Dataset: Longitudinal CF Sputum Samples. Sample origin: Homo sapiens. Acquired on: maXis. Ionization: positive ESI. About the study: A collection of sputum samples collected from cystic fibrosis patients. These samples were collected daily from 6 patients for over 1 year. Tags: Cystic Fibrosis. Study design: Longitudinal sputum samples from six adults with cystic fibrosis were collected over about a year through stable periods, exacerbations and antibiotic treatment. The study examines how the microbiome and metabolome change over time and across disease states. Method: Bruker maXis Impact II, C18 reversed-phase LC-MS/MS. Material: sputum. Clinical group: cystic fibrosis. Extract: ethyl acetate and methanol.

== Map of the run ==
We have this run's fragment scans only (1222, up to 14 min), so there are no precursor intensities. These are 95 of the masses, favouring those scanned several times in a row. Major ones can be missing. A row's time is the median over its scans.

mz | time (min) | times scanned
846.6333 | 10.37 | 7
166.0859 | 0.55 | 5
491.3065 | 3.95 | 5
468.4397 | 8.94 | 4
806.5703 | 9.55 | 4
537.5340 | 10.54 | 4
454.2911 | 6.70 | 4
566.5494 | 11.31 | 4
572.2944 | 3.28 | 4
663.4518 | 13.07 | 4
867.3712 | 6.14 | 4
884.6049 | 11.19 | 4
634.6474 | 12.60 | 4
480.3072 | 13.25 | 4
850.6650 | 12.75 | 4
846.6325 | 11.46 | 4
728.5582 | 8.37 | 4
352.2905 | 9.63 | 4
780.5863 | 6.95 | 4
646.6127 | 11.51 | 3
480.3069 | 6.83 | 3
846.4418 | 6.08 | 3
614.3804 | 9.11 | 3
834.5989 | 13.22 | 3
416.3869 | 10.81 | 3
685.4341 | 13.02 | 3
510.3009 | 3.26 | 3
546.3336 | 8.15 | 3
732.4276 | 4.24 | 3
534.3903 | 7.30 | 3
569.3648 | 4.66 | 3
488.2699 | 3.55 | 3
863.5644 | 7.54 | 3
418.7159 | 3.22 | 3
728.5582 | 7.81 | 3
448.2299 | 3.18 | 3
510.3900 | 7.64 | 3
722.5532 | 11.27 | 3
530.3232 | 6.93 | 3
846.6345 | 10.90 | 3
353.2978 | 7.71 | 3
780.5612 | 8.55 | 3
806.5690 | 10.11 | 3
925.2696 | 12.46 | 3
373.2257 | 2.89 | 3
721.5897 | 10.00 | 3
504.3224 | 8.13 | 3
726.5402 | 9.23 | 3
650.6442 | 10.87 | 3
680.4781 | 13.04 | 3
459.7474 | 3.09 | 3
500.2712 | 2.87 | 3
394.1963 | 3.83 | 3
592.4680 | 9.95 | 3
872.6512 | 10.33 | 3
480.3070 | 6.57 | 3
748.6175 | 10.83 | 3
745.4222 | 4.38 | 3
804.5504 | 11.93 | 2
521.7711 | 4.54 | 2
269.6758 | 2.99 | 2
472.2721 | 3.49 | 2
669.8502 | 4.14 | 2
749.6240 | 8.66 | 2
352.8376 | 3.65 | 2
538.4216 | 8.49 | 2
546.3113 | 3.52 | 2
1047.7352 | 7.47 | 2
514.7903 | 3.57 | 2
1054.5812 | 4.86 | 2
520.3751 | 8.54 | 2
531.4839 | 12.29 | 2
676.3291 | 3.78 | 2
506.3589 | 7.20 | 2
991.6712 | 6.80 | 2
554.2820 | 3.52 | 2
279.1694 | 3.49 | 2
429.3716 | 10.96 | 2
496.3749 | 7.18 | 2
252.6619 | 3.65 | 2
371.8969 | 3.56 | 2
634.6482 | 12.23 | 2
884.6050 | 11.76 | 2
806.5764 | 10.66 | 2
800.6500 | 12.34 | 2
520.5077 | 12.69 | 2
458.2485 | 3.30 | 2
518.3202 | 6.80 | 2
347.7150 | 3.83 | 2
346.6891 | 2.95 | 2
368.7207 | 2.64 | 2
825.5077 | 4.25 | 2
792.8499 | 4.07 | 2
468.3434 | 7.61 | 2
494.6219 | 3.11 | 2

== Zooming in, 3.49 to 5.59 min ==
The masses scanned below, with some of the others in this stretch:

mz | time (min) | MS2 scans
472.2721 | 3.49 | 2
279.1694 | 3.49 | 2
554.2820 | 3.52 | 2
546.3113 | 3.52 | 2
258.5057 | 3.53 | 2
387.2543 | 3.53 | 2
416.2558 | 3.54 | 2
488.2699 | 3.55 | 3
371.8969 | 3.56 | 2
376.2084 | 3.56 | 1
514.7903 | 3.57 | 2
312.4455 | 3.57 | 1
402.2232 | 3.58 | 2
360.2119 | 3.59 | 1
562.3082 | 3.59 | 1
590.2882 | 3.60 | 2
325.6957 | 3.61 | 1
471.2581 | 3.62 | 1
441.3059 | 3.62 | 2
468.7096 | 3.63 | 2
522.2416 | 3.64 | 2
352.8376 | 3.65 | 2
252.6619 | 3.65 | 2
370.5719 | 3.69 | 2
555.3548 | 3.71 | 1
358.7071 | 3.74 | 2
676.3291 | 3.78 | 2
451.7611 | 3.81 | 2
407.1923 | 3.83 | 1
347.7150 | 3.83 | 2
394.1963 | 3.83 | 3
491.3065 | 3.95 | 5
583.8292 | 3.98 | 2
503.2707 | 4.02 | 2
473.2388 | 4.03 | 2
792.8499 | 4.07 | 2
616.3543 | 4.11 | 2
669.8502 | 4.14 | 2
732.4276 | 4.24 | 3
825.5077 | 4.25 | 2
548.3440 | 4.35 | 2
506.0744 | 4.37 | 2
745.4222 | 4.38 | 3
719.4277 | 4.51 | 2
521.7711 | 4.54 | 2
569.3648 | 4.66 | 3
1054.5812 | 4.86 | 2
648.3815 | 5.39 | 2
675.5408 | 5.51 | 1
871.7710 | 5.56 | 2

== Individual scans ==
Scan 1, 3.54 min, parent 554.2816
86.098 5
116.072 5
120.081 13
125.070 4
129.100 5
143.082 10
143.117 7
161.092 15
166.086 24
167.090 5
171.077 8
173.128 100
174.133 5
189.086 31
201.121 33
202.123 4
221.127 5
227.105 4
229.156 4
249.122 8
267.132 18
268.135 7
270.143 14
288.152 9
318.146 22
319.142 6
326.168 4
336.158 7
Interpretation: Likely formula C25H39N5O9 ([M+H]+, ion C25H40N5O9+). Confidence 0.86.
Structure candidates for C25H39N5O9 [M+H]+, most likely first: CC(C)CC(NC(=O)C(N)CO)C(=O)NC(CO)C(=O)NC(C(=O)NC(Cc1ccccc1)C(=O)O)C(C)O (in silico) 7% | CCC(C)C(NC(=O)C(N)CO)C(=O)NC(CO)C(=O)NC(C(=O)NC(Cc1ccccc1)C(=O)O)C(C)O (in silico) 4% | none of these 89%
Peak formulas, by exact mass: 120.081 C8H10N+ | 125.070 C6H9N2O+ | 143.082 C6H11N2O2+ | 143.117 C7H15N2O+ | 161.092 C6H13N2O3+ | 166.086 C9H12NO2+ | 173.128 C8H17N2O2+ | 189.086 C7H13N2O4+ | 221.127 C12H17N2O2+ | 249.122 C13H17N2O3+ | 270.143 C12H20N3O4+ | 288.152 C7H22N5O7+ | 318.146 C18H22O5+•

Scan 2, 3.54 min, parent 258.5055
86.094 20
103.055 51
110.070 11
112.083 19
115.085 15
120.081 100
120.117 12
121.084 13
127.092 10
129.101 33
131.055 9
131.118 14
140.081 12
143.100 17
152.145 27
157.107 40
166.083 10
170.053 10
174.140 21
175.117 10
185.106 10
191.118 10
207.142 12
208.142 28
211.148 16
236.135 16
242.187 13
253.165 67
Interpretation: Formula: undetermined. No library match.

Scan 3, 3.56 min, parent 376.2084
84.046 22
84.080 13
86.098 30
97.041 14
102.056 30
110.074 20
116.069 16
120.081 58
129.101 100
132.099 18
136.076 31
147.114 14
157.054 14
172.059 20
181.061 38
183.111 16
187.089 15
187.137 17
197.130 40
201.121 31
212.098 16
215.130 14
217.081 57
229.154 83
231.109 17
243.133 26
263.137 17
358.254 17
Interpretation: Low-mass fragments fit 120.081 C8H10N+, 84.080 C5H10N+. Formula: undetermined. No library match.

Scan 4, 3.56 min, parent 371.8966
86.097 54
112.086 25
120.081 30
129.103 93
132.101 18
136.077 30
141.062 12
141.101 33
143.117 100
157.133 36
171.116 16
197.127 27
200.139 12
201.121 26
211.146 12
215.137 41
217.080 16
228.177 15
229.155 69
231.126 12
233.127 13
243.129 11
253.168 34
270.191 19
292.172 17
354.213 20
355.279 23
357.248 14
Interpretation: Low-mass fragments fit 171.116 C13H15+, 157.133 C8H17N2O+, 120.081 C8H10N+, 112.086 C5H10N3+. Formula: undetermined. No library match.

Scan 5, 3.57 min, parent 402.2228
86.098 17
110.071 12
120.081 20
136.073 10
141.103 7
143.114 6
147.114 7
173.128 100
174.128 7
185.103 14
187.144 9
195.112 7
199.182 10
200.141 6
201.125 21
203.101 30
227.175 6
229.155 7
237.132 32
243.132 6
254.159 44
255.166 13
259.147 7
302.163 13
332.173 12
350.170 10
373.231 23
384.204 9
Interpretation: Tentative composition C18H32N3O7+. A better scan would help confirm this. Confidence 0.76.
Peak formulas, by exact mass: 110.071 C5H8N3+ | 120.081 C8H10N+ | 141.103 C7H13N2O+ | 173.128 C8H17N2O2+ | 174.128 C12H16N+ | 187.144 C9H19N2O2+ | 195.112 C10H15N2O2+ | 201.125 C12H15N3+• | 203.101 C8H15N2O4+ | 227.175 C12H23N2O2+ | 237.132 C10H21O6+ | 254.159 C10H24NO6+ | 332.173 C18H24N2O4+• | 350.170 C17H24N3O5+

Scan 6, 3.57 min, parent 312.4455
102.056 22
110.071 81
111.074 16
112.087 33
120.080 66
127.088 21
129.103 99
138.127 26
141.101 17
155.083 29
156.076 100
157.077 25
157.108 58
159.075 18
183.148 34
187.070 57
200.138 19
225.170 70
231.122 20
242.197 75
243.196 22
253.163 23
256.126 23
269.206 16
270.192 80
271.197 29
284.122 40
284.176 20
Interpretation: Low-mass fragments fit 110.071 C5H8N3+. Formula: undetermined. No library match.

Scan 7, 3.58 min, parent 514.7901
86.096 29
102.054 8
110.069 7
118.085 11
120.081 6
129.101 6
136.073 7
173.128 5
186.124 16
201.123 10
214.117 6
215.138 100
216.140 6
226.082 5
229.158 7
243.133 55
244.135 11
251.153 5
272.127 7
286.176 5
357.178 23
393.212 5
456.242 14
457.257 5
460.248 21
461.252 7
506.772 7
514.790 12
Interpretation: Low-mass fragments fit 173.128 C8H17N2O2+, 102.054 C4H8NO2+, 86.096 C5H12N+. Formula: undetermined. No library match.

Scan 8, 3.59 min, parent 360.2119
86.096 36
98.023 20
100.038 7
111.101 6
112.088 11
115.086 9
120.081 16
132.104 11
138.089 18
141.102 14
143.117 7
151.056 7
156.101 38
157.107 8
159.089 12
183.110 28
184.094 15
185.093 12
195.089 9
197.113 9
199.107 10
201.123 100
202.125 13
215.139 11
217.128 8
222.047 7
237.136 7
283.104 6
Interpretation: Tentative composition C16H30N3O6+. Confidence 0.61.
Structure candidates for C16H29N3O6 [M+H]+, most likely first: Asp-Ile-Ile, CCC(C)C(NC(=O)C(NC(=O)C(N)CC(=O)O)C(C)CC)C(=O)O 15% | Asp-Ile-Leu, CCC(C)C(NC(=O)C(N)CC(=O)O)C(=O)NC(CC(C)C)C(=O)O 12% | Ile-Asp-Ile, CCC(C)C(N)C(=O)NC(CC(=O)O)C(=O)NC(C(=O)O)C(C)CC 6% | Asp-Leu-Ile, CCC(C)C(NC(=O)C(CC(C)C)NC(=O)C(N)CC(=O)O)C(=O)O 5% | Leu-Asp-Leu, CC(C)CC(N)C(=O)NC(CC(=O)O)C(=O)NC(CC(C)C)C(=O)O 5% | none of these 57%
Peak formulas, by exact mass: 86.096 C5H12N+ | 98.023 C4H4NO2+ | 115.086 C5H11N2O+ | 120.081 C8H10N+ | 141.102 C7H13N2O+ | 143.117 C7H15N2O+ | 156.101 C8H14NO2+ | 197.113 C6H17N2O5+ | 199.107 C9H15N2O3+ | 201.123 C9H17N2O3+ | 215.139 C10H19N2O3+

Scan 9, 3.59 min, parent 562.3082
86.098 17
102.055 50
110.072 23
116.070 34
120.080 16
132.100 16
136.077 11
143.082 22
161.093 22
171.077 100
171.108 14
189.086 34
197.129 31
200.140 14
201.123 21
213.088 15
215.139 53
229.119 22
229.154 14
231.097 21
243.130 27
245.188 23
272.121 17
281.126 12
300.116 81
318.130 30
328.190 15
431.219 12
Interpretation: Likely formula C24H43N5O10 ([M+H]+, ion C24H44N5O10+). Confidence 0.70.
Peak formulas, by exact mass: 102.055 C4H8NO2+ | 116.070 C5H10NO2+ | 120.080 C8H10N+ | 189.086 C7H13N2O4+ | 197.129 C10H17N2O2+ | 201.123 C9H17N2O3+ | 213.088 C12H11N3O+• | 215.139 C10H19N2O3+ | 229.119 C10H17N2O4+ | 229.154 C11H21N2O3+ | 231.097 C9H15N2O5+ | 243.130 C6H19N4O6+ | 245.188 C15H23N3+•

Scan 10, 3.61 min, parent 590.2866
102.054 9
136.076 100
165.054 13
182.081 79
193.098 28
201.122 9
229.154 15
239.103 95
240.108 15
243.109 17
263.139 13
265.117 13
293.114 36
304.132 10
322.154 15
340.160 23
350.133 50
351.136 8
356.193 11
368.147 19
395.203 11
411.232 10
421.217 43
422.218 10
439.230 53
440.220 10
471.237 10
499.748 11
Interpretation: Low-mass fragments fit 136.076 C8H10NO+, 102.054 C4H8NO2+. Formula: undetermined. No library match.

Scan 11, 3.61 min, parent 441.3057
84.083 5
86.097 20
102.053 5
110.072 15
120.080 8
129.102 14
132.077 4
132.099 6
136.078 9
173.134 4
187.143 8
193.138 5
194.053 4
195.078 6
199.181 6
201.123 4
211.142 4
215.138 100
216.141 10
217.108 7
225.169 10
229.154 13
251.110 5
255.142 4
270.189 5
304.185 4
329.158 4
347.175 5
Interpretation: Likely formula C22H40N4O5 ([M+H]+, ion C22H41N4O5+). A better scan would help confirm this. Confidence 0.90.
Peak formulas, by exact mass: 86.097 C5H12N+ | 110.072 C5H8N3+ | 120.080 C8H10N+ | 129.102 C6H13N2O+ | 132.077 C4H10N3O2+ | 187.143 C9H19N2O2+ | 199.181 C11H23N2O+ | 201.123 C9H17N2O3+ | 215.138 C10H19N2O3+ | 217.108 C11H13N4O+ | 229.154 C11H21N2O3+

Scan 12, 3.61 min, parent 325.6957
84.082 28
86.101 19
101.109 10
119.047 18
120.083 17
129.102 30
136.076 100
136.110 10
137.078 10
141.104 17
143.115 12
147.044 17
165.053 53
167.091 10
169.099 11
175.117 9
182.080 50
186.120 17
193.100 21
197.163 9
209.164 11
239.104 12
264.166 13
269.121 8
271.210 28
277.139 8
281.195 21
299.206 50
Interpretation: Formula: undetermined. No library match.

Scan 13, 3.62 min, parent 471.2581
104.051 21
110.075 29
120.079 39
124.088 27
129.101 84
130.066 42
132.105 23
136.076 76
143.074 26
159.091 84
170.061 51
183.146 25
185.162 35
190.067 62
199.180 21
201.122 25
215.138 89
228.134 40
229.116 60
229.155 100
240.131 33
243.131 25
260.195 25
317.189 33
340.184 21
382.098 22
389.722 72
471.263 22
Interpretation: Low-mass fragments fit 159.091 C10H11N2+, 136.076 C8H10NO+, 130.066 C9H8N+. Formula: undetermined. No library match.

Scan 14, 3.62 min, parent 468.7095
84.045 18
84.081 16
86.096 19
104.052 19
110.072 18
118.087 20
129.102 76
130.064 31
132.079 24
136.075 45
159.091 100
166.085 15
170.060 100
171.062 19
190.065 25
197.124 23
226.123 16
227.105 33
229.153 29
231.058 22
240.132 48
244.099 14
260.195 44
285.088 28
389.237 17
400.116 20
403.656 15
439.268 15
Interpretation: Low-mass fragments fit 159.091 C10H11N2+, 130.064 C9H8N+, 129.102 C6H13N2O+, 118.087 C5H12NO2+, 86.096 C5H12N+, 84.081 C5H10N+. Formula: undetermined. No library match.

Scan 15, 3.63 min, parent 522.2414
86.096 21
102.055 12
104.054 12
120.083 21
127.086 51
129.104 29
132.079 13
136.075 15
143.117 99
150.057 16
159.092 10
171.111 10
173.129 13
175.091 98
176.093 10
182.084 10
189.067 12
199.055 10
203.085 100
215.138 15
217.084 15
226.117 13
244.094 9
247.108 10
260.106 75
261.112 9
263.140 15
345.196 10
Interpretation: Tentative composition C21H40N5O6S2+. Confidence 0.69.
Peak formulas, by exact mass: 86.096 C5H12N+ | 102.055 C4H8NO2+ | 120.083 C5H14NS+ | 127.086 C6H11N2O+ | 136.075 C8H10NO+ | 143.117 C7H15N2O+ | 150.057 C5H12NO2S+ | 159.092 C10H11N2+ | 182.084 C6H16NO3S+ | 215.138 C10H19N2O3+ | 217.084 C11H11N3O2+• | 226.117 C10H16N3O3+ | 263.140 C14H19N2O3+ | 345.196 C15H29N4O3S+

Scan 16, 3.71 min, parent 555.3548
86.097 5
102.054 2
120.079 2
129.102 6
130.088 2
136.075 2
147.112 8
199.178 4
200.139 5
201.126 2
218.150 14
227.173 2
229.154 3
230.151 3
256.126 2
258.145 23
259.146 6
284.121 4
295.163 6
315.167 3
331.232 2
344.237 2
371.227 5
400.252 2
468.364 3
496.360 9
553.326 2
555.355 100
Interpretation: Low-mass fragments fit 147.112 C6H15N2O2+, 129.102 C6H13N2O+, 102.054 C4H8NO2+, 86.097 C5H12N+. Formula: undetermined. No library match.

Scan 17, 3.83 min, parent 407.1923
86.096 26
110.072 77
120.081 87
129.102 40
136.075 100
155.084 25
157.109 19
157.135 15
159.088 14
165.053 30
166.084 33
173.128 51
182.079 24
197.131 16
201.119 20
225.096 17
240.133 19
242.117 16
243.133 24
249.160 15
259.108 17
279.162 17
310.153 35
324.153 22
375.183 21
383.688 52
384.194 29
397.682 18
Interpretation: Low-mass fragments fit 173.128 C8H17N2O2+, 120.081 C8H10N+, 86.096 C5H12N+. Formula: undetermined. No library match.

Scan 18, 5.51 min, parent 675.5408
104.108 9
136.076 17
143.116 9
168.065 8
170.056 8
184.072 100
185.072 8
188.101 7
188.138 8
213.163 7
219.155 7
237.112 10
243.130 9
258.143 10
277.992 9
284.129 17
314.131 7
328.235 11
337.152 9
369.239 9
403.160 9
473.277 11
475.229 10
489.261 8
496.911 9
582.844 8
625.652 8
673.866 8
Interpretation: Lipid: SM 32:1;O2 (C37H75N2O6P, [M+H]+).
Peak formulas, by exact mass: 104.108 C5H14NO+ | 136.076 C8H10NO+ | 168.065 C8H10NO3+ | 213.163 C16H21+ | 337.152 C13H26N2O6P+ | 369.239 C17H38O6P+

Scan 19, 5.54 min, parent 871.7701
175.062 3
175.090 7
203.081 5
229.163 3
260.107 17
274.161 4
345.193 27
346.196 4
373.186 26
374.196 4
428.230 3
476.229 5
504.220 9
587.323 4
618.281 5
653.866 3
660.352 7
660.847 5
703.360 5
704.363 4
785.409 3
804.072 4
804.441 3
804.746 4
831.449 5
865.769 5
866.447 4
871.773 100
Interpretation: Formula: undetermined. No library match.

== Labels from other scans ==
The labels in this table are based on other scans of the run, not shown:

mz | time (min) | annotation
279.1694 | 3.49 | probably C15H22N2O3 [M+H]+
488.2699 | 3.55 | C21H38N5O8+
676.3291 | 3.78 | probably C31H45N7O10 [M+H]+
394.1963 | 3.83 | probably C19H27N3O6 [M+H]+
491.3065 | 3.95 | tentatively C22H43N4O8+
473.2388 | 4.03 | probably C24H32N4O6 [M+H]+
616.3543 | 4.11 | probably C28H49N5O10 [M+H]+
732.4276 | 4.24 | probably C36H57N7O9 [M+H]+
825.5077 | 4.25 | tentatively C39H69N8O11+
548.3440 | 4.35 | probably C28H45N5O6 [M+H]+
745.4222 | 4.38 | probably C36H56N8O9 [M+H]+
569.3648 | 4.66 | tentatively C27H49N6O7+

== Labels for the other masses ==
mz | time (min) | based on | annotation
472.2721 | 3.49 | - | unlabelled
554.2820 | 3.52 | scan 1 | probably C25H39N5O9 [M+H]+
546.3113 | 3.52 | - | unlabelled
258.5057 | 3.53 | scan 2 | unlabelled
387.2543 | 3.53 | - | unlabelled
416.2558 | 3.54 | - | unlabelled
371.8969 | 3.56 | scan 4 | unlabelled
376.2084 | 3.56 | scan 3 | unlabelled
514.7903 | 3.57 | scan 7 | unlabelled
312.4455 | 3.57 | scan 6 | unlabelled
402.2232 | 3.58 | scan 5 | tentatively C18H32N3O7+
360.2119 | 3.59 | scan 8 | tentatively C16H30N3O6+
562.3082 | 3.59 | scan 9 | probably C24H43N5O10 [M+H]+
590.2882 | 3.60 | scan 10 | unlabelled
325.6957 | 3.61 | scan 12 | unlabelled
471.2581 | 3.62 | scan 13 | unlabelled
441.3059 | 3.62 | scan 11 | probably C22H40N4O5 [M+H]+
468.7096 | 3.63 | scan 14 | unlabelled
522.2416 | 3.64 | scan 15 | tentatively C21H40N5O6S2+
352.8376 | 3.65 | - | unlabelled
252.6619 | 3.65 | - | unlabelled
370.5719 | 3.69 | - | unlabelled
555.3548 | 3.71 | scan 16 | unlabelled
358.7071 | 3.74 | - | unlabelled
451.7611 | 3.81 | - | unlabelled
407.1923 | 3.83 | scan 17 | unlabelled
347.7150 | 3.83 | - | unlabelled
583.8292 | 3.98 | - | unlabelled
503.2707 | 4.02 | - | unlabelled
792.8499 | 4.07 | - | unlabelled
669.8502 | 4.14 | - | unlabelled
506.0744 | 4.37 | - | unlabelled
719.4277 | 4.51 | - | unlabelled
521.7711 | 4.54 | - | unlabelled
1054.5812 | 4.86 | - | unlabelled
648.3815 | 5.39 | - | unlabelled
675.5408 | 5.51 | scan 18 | SM 32:1;O2, C37H75N2O6P [M+H]+
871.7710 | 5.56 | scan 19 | unlabelled